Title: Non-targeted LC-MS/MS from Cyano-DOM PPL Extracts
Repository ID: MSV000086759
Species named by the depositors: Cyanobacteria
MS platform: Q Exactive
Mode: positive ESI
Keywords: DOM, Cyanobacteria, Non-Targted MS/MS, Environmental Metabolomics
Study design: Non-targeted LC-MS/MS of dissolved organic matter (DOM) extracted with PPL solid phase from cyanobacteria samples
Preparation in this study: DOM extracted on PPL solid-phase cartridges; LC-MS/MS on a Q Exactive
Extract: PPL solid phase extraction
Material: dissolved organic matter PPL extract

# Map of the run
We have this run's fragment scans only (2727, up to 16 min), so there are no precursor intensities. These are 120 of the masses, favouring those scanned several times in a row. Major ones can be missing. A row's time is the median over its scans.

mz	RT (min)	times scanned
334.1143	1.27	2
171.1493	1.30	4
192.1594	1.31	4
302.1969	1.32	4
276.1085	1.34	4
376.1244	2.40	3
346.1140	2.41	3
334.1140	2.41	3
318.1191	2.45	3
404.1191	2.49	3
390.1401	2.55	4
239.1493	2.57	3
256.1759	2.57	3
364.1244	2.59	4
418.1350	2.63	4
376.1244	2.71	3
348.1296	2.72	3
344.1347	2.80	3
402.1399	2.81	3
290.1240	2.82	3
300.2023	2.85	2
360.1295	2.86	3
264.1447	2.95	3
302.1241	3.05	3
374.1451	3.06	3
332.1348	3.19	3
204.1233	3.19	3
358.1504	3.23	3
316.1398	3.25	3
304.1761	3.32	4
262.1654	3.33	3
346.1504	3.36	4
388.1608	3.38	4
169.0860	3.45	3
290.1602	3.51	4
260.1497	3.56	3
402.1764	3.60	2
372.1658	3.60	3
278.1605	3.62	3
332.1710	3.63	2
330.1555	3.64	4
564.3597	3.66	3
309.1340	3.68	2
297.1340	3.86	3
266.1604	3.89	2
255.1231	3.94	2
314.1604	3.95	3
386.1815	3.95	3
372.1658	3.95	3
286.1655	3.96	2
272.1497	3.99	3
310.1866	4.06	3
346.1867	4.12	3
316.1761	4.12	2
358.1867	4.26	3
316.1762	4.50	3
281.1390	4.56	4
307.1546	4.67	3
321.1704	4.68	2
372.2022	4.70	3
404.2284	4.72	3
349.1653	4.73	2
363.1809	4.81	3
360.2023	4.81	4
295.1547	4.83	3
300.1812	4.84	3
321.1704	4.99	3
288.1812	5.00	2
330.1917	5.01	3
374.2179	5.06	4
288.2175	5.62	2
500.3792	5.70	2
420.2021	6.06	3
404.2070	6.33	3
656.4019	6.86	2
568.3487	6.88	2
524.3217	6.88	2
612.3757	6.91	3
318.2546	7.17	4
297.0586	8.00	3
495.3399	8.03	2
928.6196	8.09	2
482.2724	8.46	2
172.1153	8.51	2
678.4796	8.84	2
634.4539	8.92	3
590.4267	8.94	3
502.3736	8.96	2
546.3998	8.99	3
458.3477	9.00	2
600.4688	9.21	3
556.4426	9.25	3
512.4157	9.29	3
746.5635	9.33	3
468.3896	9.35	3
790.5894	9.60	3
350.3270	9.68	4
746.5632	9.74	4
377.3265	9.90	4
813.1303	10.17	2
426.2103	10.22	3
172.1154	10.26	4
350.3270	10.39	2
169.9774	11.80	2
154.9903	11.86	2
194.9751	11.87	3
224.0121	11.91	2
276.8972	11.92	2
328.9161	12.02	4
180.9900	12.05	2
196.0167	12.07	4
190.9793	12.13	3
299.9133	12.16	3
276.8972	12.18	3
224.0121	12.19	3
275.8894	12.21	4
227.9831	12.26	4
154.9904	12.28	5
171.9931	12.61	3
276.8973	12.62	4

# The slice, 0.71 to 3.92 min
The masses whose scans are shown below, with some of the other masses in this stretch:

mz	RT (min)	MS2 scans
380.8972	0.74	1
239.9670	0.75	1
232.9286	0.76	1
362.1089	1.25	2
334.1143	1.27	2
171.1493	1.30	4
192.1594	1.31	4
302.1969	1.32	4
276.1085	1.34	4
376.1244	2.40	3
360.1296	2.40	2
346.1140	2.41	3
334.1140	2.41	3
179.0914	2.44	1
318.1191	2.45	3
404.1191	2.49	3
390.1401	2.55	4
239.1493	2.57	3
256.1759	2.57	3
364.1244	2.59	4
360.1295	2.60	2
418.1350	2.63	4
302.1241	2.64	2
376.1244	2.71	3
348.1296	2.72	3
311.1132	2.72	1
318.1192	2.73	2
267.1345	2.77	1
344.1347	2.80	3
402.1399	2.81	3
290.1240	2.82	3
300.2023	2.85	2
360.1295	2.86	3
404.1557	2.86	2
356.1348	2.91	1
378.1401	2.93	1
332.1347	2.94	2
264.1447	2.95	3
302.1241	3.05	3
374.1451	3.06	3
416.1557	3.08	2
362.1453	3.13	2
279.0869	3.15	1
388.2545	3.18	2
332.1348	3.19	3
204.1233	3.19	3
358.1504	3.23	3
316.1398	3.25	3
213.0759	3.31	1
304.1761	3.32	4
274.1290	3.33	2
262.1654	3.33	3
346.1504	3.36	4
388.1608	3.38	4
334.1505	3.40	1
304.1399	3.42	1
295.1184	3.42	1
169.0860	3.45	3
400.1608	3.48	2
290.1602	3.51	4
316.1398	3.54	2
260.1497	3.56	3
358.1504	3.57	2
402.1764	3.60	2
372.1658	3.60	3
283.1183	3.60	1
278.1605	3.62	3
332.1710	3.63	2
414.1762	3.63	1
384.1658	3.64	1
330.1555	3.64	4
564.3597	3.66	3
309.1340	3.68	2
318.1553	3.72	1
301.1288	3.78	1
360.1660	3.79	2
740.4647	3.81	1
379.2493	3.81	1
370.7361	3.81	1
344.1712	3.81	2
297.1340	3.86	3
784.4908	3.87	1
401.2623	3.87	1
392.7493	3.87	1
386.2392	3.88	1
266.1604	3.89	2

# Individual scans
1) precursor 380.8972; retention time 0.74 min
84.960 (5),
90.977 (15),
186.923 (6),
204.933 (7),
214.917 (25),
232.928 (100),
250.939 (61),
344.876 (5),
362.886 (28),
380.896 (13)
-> Reads as inorganic or metal-containing ion. Confidence 0.80.

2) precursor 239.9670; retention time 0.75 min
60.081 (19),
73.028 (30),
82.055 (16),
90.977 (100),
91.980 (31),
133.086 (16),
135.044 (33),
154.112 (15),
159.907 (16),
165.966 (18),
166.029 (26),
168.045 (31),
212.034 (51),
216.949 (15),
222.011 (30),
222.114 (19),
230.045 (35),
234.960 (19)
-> Reads as inorganic or metal-containing ion. A better scan would help confirm this. Confidence 0.78.

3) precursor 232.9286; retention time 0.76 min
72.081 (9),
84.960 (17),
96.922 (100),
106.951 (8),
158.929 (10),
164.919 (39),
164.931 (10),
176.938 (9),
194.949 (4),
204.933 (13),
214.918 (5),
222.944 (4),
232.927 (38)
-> Reads as inorganic or metal-containing ion. Confidence 0.80.

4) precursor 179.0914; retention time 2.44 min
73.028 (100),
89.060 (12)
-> Tentative composition C7H15O5+. Confidence 0.63.
Annotated peaks: 73.028 = C3H5O2+ loss of C4H10O3 | 89.060 = C4H9O2+ loss of C3H6O3
Possible structures for C7H14O5 [M+H]+ (probability): 2-[2-(2-hydroxyethoxy)ethoxy]ethyl formate, O=COCCOCCOCCO 0.40 | something else 0.60

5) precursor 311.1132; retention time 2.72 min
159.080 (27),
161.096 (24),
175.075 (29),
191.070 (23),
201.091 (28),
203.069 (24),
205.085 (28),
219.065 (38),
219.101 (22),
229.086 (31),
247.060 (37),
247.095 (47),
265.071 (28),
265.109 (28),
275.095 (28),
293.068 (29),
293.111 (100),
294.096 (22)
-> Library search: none. Formula: undetermined. Mass differences fit CH2O2 to 265.109, C2H6O to 265.071.

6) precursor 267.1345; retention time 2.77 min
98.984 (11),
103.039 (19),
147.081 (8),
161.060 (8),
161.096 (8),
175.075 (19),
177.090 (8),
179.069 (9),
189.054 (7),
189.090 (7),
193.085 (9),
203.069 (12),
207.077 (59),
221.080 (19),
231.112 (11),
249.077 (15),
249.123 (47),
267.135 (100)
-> C13H19N2O4+; most likely C13H18N2O4 as [M+H]+. No structure assigned. Confidence 0.81.
Annotated peaks: 103.039 = C4H7O3+ loss of C9H12N2O | 147.081 = C10H11O+ loss of C3H8N2O3 | 161.060 = C10H9O2+ loss of C3H10N2O2 | 161.096 = C11H13O+ loss of C2H6N2O3 | 175.075 = C11H11O2+ loss of C2H8N2O2 | 177.090 = C11H13O2+ loss of C2H6N2O2 | 189.054 = C11H9O3+ | 189.090 = C12H13O2+ loss of CH6N2O2 | 193.085 = C11H13O3+ loss of C2H6N2O | 203.069 = C12H11O3+ | 207.077 = C10H11N2O3+ loss of C3H8O | 221.080 = C12H13O4+ loss of CH6N2 | 231.112 = C13H15N2O2+ loss of 2 H2O | 249.123 = C13H17N2O3+ loss of H2O | 267.135 = precursor
Possible structures for C13H18N2O4 [M+H]+ (probability): COc1cc(OC)nc(C2CCCCC2C(=O)O)n1 0.05 | CC(C)NCC(O)c1ccc(O)c2c1OCC(=O)N2 0.05 | something else 0.90

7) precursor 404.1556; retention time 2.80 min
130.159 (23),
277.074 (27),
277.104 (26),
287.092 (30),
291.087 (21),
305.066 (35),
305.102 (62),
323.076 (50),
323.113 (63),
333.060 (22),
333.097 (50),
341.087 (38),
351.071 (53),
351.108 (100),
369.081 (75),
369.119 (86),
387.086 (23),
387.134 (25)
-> Composition C17H26NO10+; not identified further. Confidence 1.00.
Annotated peaks: 287.092 = C16H15O5+ | 291.087 = C15H15O6+ | 305.066 = C15H13O7+ | 305.102 = C16H17O6+ | 323.076 = C15H15O8+ | 323.113 = C16H19O7+ | 333.097 = C17H17O7+ | 341.087 = C15H17O9+ | 351.108 = C17H19O8+ loss of 2 H2O + NH3 | 369.119 = C17H21O9+ loss of H2O + NH3

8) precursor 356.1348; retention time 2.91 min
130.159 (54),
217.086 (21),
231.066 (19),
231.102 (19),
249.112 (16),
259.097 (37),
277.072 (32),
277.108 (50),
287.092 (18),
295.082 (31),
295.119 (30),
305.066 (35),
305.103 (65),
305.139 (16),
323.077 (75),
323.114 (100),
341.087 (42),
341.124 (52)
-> Tentative composition C16H22NO8+. A better scan would help confirm this.

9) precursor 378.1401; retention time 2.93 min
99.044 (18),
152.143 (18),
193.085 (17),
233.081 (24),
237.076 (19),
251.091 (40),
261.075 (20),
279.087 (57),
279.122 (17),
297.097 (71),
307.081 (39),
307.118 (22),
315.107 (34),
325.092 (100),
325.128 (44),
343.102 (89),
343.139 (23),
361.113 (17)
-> C15H24NO10+; most likely C15H20O10 as [M+NH4]+. No structure assigned. Confidence 0.98.
Annotated peaks: 99.044 = C5H7O2+ | 152.143 = C10H18N+ | 193.085 = C11H13O3+ loss of C4H11NO7 | 233.081 = C13H13O4+ | 237.076 = C12H13O5+ | 251.091 = C13H15O5+ | 261.075 = C14H13O5+ | 279.087 = C14H15O6+ | 297.097 = C14H17O7+ | 307.081 = C15H15O7+ | 315.107 = C14H19O8+ loss of CH5NO2 | 325.092 = C15H17O8+ loss of 2 H2O + NH3 | 343.102 = C15H19O9+ loss of H2O + NH3 | 361.113 = C15H21O10+ loss of NH3

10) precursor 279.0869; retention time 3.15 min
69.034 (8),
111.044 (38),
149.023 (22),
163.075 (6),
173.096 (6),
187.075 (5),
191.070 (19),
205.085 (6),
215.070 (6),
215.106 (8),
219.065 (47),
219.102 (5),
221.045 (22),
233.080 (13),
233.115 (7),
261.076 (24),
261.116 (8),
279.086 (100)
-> Composition C14H15O6+; not identified further. Confidence 1.00.
Annotated peaks: 69.034 = C4H5O+ | 111.044 = C6H7O2+ loss of C8H8O4 | 149.023 = C8H5O3+ loss of C6H10O3 | 163.075 = C10H11O2+ loss of C4H4O4 | 173.096 = C12H13O+ loss of C2H2O5 | 187.075 = C12H11O2+ loss of C2H4O4 | 191.070 = C11H11O3+ loss of C3H4O3 | 205.085 = C12H13O3+ loss of C2H2O3 | 215.070 = C13H11O3+ loss of CH2O2 + H2O | 219.065 = C12H11O4+ loss of C2H4O2 | 221.045 = C11H9O5+ loss of C3H6O | 233.080 = C13H13O4+ loss of CH2O2 | 261.076 = C14H13O5+ loss of H2O | 279.086 = precursor

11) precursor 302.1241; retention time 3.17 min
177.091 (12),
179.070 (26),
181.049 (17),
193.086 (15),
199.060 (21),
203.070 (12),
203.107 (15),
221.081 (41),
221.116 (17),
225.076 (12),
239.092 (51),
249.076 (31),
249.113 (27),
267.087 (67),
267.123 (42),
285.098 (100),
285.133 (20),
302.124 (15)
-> C13H20NO7+; most likely C13H16O7 as [M+NH4]+. No structure assigned. Confidence 0.95.
Annotated peaks: 177.091 = C11H13O2+ loss of C2H7NO5 | 179.070 = C10H11O3+ loss of C3H9NO4 | 181.049 = C9H9O4+ loss of C4H11NO3 | 193.086 = C11H13O3+ loss of C2H7NO4 | 199.060 = C9H11O5+ loss of C4H9NO2 | 203.070 = C12H11O3+ | 221.081 = C12H13O4+ | 225.076 = C11H13O5+ loss of C2H7NO2 | 239.092 = C12H15O5+ loss of CH5NO2 | 249.076 = C13H13O5+ loss of 2 H2O + NH3 | 267.087 = C13H15O6+ loss of H2O + NH3 | 285.098 = C13H17O7+ loss of NH3 | 302.124 = precursor

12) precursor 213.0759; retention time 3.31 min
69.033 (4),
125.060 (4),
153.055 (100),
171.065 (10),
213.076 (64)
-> C10H13O5+; most likely C10H12O5 as [M+H]+. No structure assigned. Confidence 0.96.
Annotated peaks: 69.033 = C4H5O+ loss of C6H8O4 | 125.060 = C7H9O2+ loss of C3H4O3 | 153.055 = C8H9O3+ loss of C2H4O2 | 171.065 = C8H11O4+ loss of C2H2O | 213.076 = precursor
Possible structures for C10H12O5 [M+H]+ (probability): Asperlin, CC(=O)OC1C=CC(=O)OC1C1OC1C 0.36 | (5-oxo-4,10-dioxatricyclo[5.2.1.02,6]decan-8-yl) acetate, CC(=O)OC1CC2OC1C1C(=O)OCC21 0.04 | CC(=O)OC1CC2OC(=O)CC2C1C=O 0.03 | something else 0.57

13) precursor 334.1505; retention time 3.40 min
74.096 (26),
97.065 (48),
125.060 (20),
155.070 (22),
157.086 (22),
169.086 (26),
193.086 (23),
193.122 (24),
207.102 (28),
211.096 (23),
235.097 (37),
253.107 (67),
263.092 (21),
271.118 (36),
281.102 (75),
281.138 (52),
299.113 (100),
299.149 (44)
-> Composition C14H24NO8+; not identified further. Confidence 0.91.
Annotated peaks: 97.065 = C6H9O+ | 125.060 = C7H9O2+ | 155.070 = C8H11O3+ loss of C6H13NO5 | 157.086 = C8H13O3+ loss of C6H11NO5 | 169.086 = C9H13O3+ loss of C5H11NO5 | 193.086 = C11H13O3+ | 193.122 = C12H17O2+ loss of C2H7NO6 | 207.102 = C12H15O3+ | 211.096 = C11H15O4+ loss of C3H9NO4 | 235.097 = C13H15O4+ | 253.107 = C13H17O5+ | 263.092 = C14H15O5+ | 271.118 = C13H19O6+ loss of CH5NO2 | 281.102 = C14H17O6+ loss of 2 H2O + NH3 | 299.113 = C14H19O7+ loss of H2O + NH3

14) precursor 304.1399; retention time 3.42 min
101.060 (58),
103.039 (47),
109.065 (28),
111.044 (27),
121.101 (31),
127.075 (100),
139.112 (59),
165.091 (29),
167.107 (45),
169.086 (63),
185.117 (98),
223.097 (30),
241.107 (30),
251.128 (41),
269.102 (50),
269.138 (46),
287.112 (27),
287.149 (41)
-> Composition C13H22NO7+; not identified further. Confidence 0.90.
Annotated peaks: 101.060 = C5H9O2+ | 103.039 = C4H7O3+ | 109.065 = C7H9O+ loss of C6H13NO6 | 111.044 = C6H7O2+ loss of C7H15NO5 | 121.101 = C9H13+ loss of C4H9NO7 | 127.075 = C7H11O2+ loss of C6H11NO5 | 139.112 = C9H15O+ loss of C4H7NO6 | 165.091 = C10H13O2+ loss of C3H9NO5 | 167.107 = C10H15O2+ loss of C3H7NO5 | 169.086 = C9H13O3+ loss of C4H9NO4 | 185.117 = C10H17O3+ loss of C3H5NO4 | 223.097 = C12H15O4+ | 241.107 = C12H17O5+ loss of CH5NO2 | 269.102 = C13H17O6+ loss of H2O + NH3 | 287.112 = C13H19O7+ loss of NH3

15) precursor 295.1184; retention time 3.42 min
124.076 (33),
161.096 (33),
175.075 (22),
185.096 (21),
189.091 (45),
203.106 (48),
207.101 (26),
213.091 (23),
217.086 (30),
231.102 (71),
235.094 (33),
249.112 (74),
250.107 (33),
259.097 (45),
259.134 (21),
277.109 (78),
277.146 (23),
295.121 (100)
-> C15H19O6+; most likely C15H18O6 as [M+H]+. No structure assigned. Confidence 0.89.
Annotated peaks: 161.096 = C11H13O+ loss of C4H6O5 | 175.075 = C11H11O2+ loss of C4H8O4 | 185.096 = C13H13O+ loss of C2H6O5 | 189.091 = C12H13O2+ loss of C3H6O4 | 203.106 = C13H15O2+ loss of C2H4O4 | 207.101 = C12H15O3+ loss of C3H4O3 | 213.091 = C14H13O2+ | 217.086 = C13H13O3+ loss of C2H6O3 | 231.102 = C14H15O3+ loss of CH2O2 + H2O | 249.112 = C14H17O4+ loss of CH2O2 | 259.097 = C15H15O4+ loss of 2 H2O | 277.109 = C15H17O5+ loss of H2O | 295.121 = precursor
Possible structures for C15H18O6 [M+H]+ (probability): Merrilactone A, CC12OC3C4(C)C(=O)OCC4(C)C4(CC1O)OC(=O)CC324 0.10 | something else 0.90

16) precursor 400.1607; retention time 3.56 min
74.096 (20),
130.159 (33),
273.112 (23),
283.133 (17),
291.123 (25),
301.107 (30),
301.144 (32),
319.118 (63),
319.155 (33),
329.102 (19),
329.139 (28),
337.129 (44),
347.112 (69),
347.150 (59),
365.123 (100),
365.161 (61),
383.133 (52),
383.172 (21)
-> Composition C18H26NO9+; not identified further. Confidence 1.00.
Annotated peaks: 273.112 = C16H17O4+ | 291.123 = C16H19O5+ loss of C2H7NO4 | 301.107 = C17H17O5+ | 319.118 = C17H19O6+ | 329.102 = C18H17O6+ | 337.129 = C17H21O7+ loss of CH5NO2 | 347.112 = C18H19O7+ loss of 2 H2O + NH3 | 365.123 = C18H21O8+ loss of H2O + NH3 | 383.133 = C18H23O9+ loss of NH3

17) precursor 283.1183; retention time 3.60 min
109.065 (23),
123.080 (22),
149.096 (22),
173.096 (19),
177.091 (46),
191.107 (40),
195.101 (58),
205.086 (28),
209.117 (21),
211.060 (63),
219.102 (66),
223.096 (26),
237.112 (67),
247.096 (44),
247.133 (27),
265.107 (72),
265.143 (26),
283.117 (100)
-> Composition C14H19O6+; not identified further. Confidence 0.99.
Annotated peaks: 109.065 = C7H9O+ loss of C7H10O5 | 123.080 = C8H11O+ loss of C6H8O5 | 149.096 = C10H13O+ loss of C4H6O5 | 173.096 = C12H13O+ loss of C2H6O5 | 177.091 = C11H13O2+ loss of C3H6O4 | 191.107 = C12H15O2+ loss of C2H4O4 | 195.101 = C11H15O3+ loss of C3H4O3 | 205.086 = C12H13O3+ loss of C2H6O3 | 209.117 = C12H17O3+ loss of C2H2O3 | 211.060 = C10H11O5+ loss of C4H8O | 219.102 = C13H15O3+ loss of CH2O2 + H2O | 223.096 = C12H15O4+ loss of C2H4O2 | 237.112 = C13H17O4+ loss of CH2O2 | 247.096 = C14H15O4+ loss of 2 H2O | 265.107 = C14H17O5+ loss of H2O | 283.117 = precursor
Possible structures for C14H18O6 [M+H]+ (probability): CC1CCC2C(=O)C(=O)OC3OC4(C)CCC1C32OO4 0.41 | CC1C(=O)OC2OC3(C)CCC4CC(=O)CC1C42OO3 0.03 | something else 0.56

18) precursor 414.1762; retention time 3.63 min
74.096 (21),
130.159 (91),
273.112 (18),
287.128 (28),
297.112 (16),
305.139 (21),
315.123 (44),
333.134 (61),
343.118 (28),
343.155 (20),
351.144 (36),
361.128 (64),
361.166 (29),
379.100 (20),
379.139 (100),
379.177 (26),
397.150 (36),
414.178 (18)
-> Composition C19H28NO9+; not identified further. Confidence 1.00.
Annotated peaks: 273.112 = C16H17O4+ | 287.128 = C17H19O4+ | 297.112 = C18H17O4+ | 305.139 = C17H21O5+ loss of C2H7NO4 | 315.123 = C18H19O5+ | 333.134 = C18H21O6+ | 343.118 = C19H19O6+ | 351.144 = C18H23O7+ loss of CH5NO2 | 361.128 = C19H21O7+ loss of 2 H2O + NH3 | 379.139 = C19H23O8+ loss of H2O + NH3 | 397.150 = C19H25O9+ loss of NH3 | 414.178 = precursor

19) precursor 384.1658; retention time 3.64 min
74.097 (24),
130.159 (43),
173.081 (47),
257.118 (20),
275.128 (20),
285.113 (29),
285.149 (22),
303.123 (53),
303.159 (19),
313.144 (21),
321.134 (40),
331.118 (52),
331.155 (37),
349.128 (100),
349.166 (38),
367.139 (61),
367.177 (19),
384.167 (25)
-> Composition C18H26NO8+; not identified further. Confidence 1.00.
Annotated peaks: 173.081 = C8H13O4+ | 257.118 = C16H17O3+ | 275.128 = C16H19O4+ loss of C2H7NO4 | 285.113 = C17H17O4+ | 303.123 = C17H19O5+ | 321.134 = C17H21O6+ loss of CH5NO2 | 331.118 = C18H19O6+ loss of 2 H2O + NH3 | 349.128 = C18H21O7+ loss of H2O + NH3 | 367.139 = C18H23O8+ loss of NH3 | 384.167 = precursor

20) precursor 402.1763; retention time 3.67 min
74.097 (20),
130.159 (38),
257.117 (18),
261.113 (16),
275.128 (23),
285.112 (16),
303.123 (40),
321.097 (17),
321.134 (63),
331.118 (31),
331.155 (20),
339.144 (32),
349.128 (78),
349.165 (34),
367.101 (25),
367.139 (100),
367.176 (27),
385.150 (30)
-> Composition C18H28NO9+; not identified further. Confidence 1.00.
Annotated peaks: 257.117 = C16H17O3+ | 261.113 = C15H17O4+ | 275.128 = C16H19O4+ | 285.112 = C17H17O4+ | 303.123 = C17H19O5+ | 321.097 = C16H17O7+ | 321.134 = C17H21O6+ | 331.118 = C18H19O6+ | 339.144 = C17H23O7+ loss of CH5NO2 | 349.128 = C18H21O7+ loss of 2 H2O + NH3 | 367.139 = C18H23O8+ loss of H2O + NH3 | 385.150 = C18H25O9+ loss of NH3

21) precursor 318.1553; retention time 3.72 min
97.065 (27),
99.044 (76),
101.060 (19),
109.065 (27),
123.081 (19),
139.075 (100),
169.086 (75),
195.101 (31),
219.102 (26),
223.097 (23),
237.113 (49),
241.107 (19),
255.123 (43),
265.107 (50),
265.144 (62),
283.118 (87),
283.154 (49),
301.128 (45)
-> C14H24NO7+; most likely C14H20O7 as [M+NH4]+. No structure assigned. Confidence 0.99.
Annotated peaks: 97.065 = C6H9O+ | 99.044 = C5H7O2+ | 101.060 = C5H9O2+ | 109.065 = C7H9O+ | 123.081 = C8H11O+ loss of C6H13NO6 | 139.075 = C8H11O2+ loss of C6H13NO5 | 169.086 = C9H13O3+ loss of C5H11NO4 | 195.101 = C11H15O3+ loss of C3H9NO4 | 219.102 = C13H15O3+ | 223.097 = C12H15O4+ | 237.113 = C13H17O4+ | 241.107 = C12H17O5+ loss of C2H7NO2 | 255.123 = C13H19O5+ loss of CH5NO2 | 265.107 = C14H17O5+ loss of 2 H2O + NH3 | 283.118 = C14H19O6+ loss of H2O + NH3 | 301.128 = C14H21O7+ loss of NH3

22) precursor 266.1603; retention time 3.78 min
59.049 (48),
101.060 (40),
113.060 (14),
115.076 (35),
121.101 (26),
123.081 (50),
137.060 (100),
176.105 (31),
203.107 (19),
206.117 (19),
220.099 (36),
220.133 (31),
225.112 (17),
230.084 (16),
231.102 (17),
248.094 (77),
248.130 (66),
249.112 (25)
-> Composition C11H24NO6+; not identified further. A better scan would help confirm this.

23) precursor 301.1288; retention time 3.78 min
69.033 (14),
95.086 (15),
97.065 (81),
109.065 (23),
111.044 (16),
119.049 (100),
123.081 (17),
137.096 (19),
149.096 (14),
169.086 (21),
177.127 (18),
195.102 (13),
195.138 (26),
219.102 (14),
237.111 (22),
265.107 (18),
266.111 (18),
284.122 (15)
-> Elutes with scan 21, and the two masses fit one molecule, C14H20O7, as [M+NH4]+ there and [M+H]+ here. The ion is then C14H21O7+.
Annotated peaks: 69.033 = C4H5O+ | 95.086 = C7H11+ | 97.065 = C6H9O+ | 109.065 = C7H9O+ loss of C7H12O6 | 111.044 = C6H7O2+ loss of C8H14O5 | 119.049 = C8H7O+ loss of C6H14O6 | 123.081 = C8H11O+ loss of C6H10O6 | 137.096 = C9H13O+ loss of C5H8O6 | 149.096 = C10H13O+ loss of C4H8O6 | 169.086 = C9H13O3+ loss of C5H8O4 | 177.127 = C12H17O+ loss of C2H4O6 | 195.102 = C11H15O3+ loss of C3H6O4 | 195.138 = C12H19O2+ loss of C2H2O5 | 219.102 = C13H15O3+ | 237.111 = C13H17O4+ loss of CH2O2 + H2O | 265.107 = C14H17O5+ loss of 2 H2O
Possible structures for C14H20O7 [M+H]+ (probability): Cc1ccc(C(=O)OCC(O)C(O)C(O)C(O)CO)cc1 0.24 | Cc1ccccc1C(=O)OCC(O)C(O)C(O)C(O)CO 0.08 | something else 0.68

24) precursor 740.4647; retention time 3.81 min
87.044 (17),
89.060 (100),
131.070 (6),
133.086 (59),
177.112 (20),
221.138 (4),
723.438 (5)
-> Likely HO-PEG16-OH, OCCOCCOCCOCCOCCOCCOCCOCCOCCOCCOCCOCCOCCOCCOCCOCCO (C32H66O17, [M+NH4]+). Confidence 0.84. Likely class: Organooxygen compounds.
Annotated peaks: 87.044 = C4H7O2+ | 89.060 = C4H9O2+ (*CCOCCO) | 131.070 = C6H11O3+ | 133.086 = C6H13O3+ (*CCOCCOCCO) | 177.112 = C8H17O4+ (*CCOCCOCCOCCO) | 221.138 = C10H21O5+ (*CCOCCOCCOCCOCCO) | 723.438 = C32H67O17+ loss of NH3
Possible structures for C32H66O17 [M+NH4]+ (probability): HO-PEG16-OH, OCCOCCOCCOCCOCCOCCOCCOCCOCCOCCOCCOCCOCCOCCOCCOCCO 0.84 | something else 0.16

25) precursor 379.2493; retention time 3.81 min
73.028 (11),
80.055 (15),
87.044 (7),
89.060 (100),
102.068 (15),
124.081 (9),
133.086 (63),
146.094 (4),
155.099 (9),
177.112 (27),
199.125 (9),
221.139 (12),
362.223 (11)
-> Tentative composition C22H35O5+. Confidence 0.74.
Annotated peaks: 73.028 = C3H5O2+ | 87.044 = C4H7O2+

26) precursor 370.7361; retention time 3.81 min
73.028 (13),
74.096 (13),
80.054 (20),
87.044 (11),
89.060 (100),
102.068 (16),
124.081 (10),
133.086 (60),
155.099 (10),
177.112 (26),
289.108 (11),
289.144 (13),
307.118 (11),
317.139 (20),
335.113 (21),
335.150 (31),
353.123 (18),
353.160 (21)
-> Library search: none. Formula: undetermined. Fragments with one fitting formula: 89.060 C4H9O2+, 87.044 C4H7O2+, 74.096 C4H12N+, 73.028 C3H5O2+.

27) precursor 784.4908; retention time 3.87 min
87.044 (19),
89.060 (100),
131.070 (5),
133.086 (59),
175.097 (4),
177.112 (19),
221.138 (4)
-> Likely HO-PEG17-OH, OCCOCCOCCOCCOCCOCCOCCOCCOCCOCCOCCOCCOCCOCCOCCOCCOCCO (C34H70O18, [M+NH4]+). Confidence 0.87.
Annotated peaks: 87.044 = C4H7O2+ | 89.060 = C4H9O2+ (*CCOCCO) | 131.070 = C6H11O3+ | 133.086 = C6H13O3+ (*CCOCCOCCO) | 175.097 = C8H15O4+ | 177.112 = C8H17O4+ (*CCOCCOCCOCCO) | 221.138 = C10H21O5+ (*CCOCCOCCOCCOCCO)
Possible structures for C34H70O18 [M+NH4]+ (probability): HO-PEG17-OH, OCCOCCOCCOCCOCCOCCOCCOCCOCCOCCOCCOCCOCCOCCOCCOCCOCCO 0.87 | something else 0.13

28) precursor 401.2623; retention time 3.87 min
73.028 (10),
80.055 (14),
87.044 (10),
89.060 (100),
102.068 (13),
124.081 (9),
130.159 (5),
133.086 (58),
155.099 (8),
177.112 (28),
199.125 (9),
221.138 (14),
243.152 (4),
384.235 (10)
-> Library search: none. Formula: undetermined. Fragments with one fitting formula: 89.060 C4H9O2+, 87.044 C4H7O2+, 73.028 C3H5O2+.

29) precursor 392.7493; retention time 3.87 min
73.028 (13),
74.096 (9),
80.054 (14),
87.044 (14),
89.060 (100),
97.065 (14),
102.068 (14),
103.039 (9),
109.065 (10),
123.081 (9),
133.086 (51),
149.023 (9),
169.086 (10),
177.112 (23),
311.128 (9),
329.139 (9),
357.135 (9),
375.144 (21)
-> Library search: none. Formula: undetermined. Fragments with one fitting formula: 103.039 C4H7O3+, 89.060 C4H9O2+, 87.044 C4H7O2+, 74.096 C4H12N+, 73.028 C3H5O2+.

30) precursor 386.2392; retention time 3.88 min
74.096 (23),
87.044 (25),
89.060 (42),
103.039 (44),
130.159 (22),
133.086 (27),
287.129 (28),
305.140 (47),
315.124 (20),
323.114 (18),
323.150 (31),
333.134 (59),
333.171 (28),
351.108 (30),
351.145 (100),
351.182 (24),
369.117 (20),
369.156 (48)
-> Tentative composition C16H36NO9+. A better scan would help confirm this. Some main peaks are unassigned, so the spectrum may be mixed.

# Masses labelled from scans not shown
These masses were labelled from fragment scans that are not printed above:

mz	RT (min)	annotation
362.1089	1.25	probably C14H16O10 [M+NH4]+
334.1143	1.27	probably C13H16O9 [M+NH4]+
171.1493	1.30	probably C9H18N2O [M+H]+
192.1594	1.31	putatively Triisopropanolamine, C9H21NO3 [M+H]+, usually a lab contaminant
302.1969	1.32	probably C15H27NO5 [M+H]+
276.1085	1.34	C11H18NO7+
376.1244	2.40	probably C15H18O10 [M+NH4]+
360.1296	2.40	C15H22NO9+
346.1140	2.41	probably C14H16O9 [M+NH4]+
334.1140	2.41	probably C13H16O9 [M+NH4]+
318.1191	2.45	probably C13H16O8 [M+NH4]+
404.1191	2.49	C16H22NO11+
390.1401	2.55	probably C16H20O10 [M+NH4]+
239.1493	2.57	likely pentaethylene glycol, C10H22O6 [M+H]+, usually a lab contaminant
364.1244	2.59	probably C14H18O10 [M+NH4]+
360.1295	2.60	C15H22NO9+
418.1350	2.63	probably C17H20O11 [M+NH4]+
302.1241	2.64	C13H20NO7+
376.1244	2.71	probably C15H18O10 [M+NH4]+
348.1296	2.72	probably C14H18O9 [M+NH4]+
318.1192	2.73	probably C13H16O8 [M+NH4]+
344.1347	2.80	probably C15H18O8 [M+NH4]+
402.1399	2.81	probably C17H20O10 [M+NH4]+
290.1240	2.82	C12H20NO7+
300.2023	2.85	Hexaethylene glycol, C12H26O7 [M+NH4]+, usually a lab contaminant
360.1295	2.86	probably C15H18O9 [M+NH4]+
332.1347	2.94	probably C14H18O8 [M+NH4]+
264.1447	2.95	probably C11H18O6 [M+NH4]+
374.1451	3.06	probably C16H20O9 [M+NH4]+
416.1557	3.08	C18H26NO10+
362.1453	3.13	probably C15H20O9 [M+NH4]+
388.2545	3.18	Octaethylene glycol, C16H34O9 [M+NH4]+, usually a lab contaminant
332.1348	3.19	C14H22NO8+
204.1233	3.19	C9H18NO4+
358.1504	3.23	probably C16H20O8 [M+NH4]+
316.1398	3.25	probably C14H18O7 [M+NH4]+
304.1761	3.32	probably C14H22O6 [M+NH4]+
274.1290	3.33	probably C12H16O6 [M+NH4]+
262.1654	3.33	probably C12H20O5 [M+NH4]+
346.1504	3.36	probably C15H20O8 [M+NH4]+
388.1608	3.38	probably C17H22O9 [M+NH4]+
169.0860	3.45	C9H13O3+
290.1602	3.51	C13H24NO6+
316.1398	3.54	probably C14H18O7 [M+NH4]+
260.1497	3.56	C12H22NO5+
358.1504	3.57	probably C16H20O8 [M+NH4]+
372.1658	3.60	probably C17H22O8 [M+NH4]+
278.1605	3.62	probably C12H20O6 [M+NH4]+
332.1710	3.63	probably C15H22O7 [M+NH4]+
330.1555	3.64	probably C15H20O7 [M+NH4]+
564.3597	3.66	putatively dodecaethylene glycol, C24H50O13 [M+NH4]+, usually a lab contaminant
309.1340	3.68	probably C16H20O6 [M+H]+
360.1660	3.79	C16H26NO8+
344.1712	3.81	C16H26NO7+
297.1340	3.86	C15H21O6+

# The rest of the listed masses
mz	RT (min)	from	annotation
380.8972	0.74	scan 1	probably an inorganic or metal-containing ion
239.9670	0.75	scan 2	probably an inorganic or metal-containing ion
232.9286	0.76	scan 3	probably an inorganic or metal-containing ion
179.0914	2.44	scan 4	tentatively C7H15O5+
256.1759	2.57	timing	probably [M+NH4]+ of the molecule that gives 239.1493 (likely pentaethylene glycol), usually a lab contaminant
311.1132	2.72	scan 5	unknown
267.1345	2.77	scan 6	probably C13H18N2O4 [M+H]+
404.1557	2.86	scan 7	C17H26NO10+
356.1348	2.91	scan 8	tentatively C16H22NO8+
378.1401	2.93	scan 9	probably C15H20O10 [M+NH4]+
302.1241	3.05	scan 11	probably C13H16O7 [M+NH4]+
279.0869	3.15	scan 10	C14H15O6+
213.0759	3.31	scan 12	probably C10H12O5 [M+H]+
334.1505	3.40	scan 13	C14H24NO8+
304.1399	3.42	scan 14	C13H22NO7+
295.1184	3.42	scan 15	probably C15H18O6 [M+H]+
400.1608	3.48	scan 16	C18H26NO9+
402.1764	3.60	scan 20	C18H28NO9+
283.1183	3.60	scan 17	C14H19O6+
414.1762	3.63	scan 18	C19H28NO9+
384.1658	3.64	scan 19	C18H26NO8+
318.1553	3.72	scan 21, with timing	probably [M+NH4]+ of the molecule that gives 301.1288 (C14H20O7)
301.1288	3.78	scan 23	probably C14H20O7 [M+H]+
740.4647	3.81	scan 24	likely HO-PEG16-OH, C32H66O17 [M+NH4]+, usually a lab contaminant
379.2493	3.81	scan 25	tentatively C22H35O5+, in a PEG-type series, so probably a contaminant
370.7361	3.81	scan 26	unknown
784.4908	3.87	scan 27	likely HO-PEG17-OH, C34H70O18 [M+NH4]+, usually a lab contaminant
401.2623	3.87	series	probably a PEG-type polymer or detergent, one of a series 44.026 Da apart in neutral mass
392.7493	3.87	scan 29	unknown
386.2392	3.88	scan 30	tentatively C16H36NO9+ (the spectrum may be mixed), in a PEG-type series, so probably a contaminant
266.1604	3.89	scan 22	probably C11H24NO6+

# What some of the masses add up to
- At 2.57 min, 2 masses probably come from one molecule, likely pentaethylene glycol (C10H22O6), usually a lab contaminant: 239.1493 [M+H]+ and 256.1759 [M+NH4]+.
- At 3.78 min, 2 masses probably come from one molecule, C14H20O7: 301.1288 [M+H]+ and 318.1553 [M+NH4]+.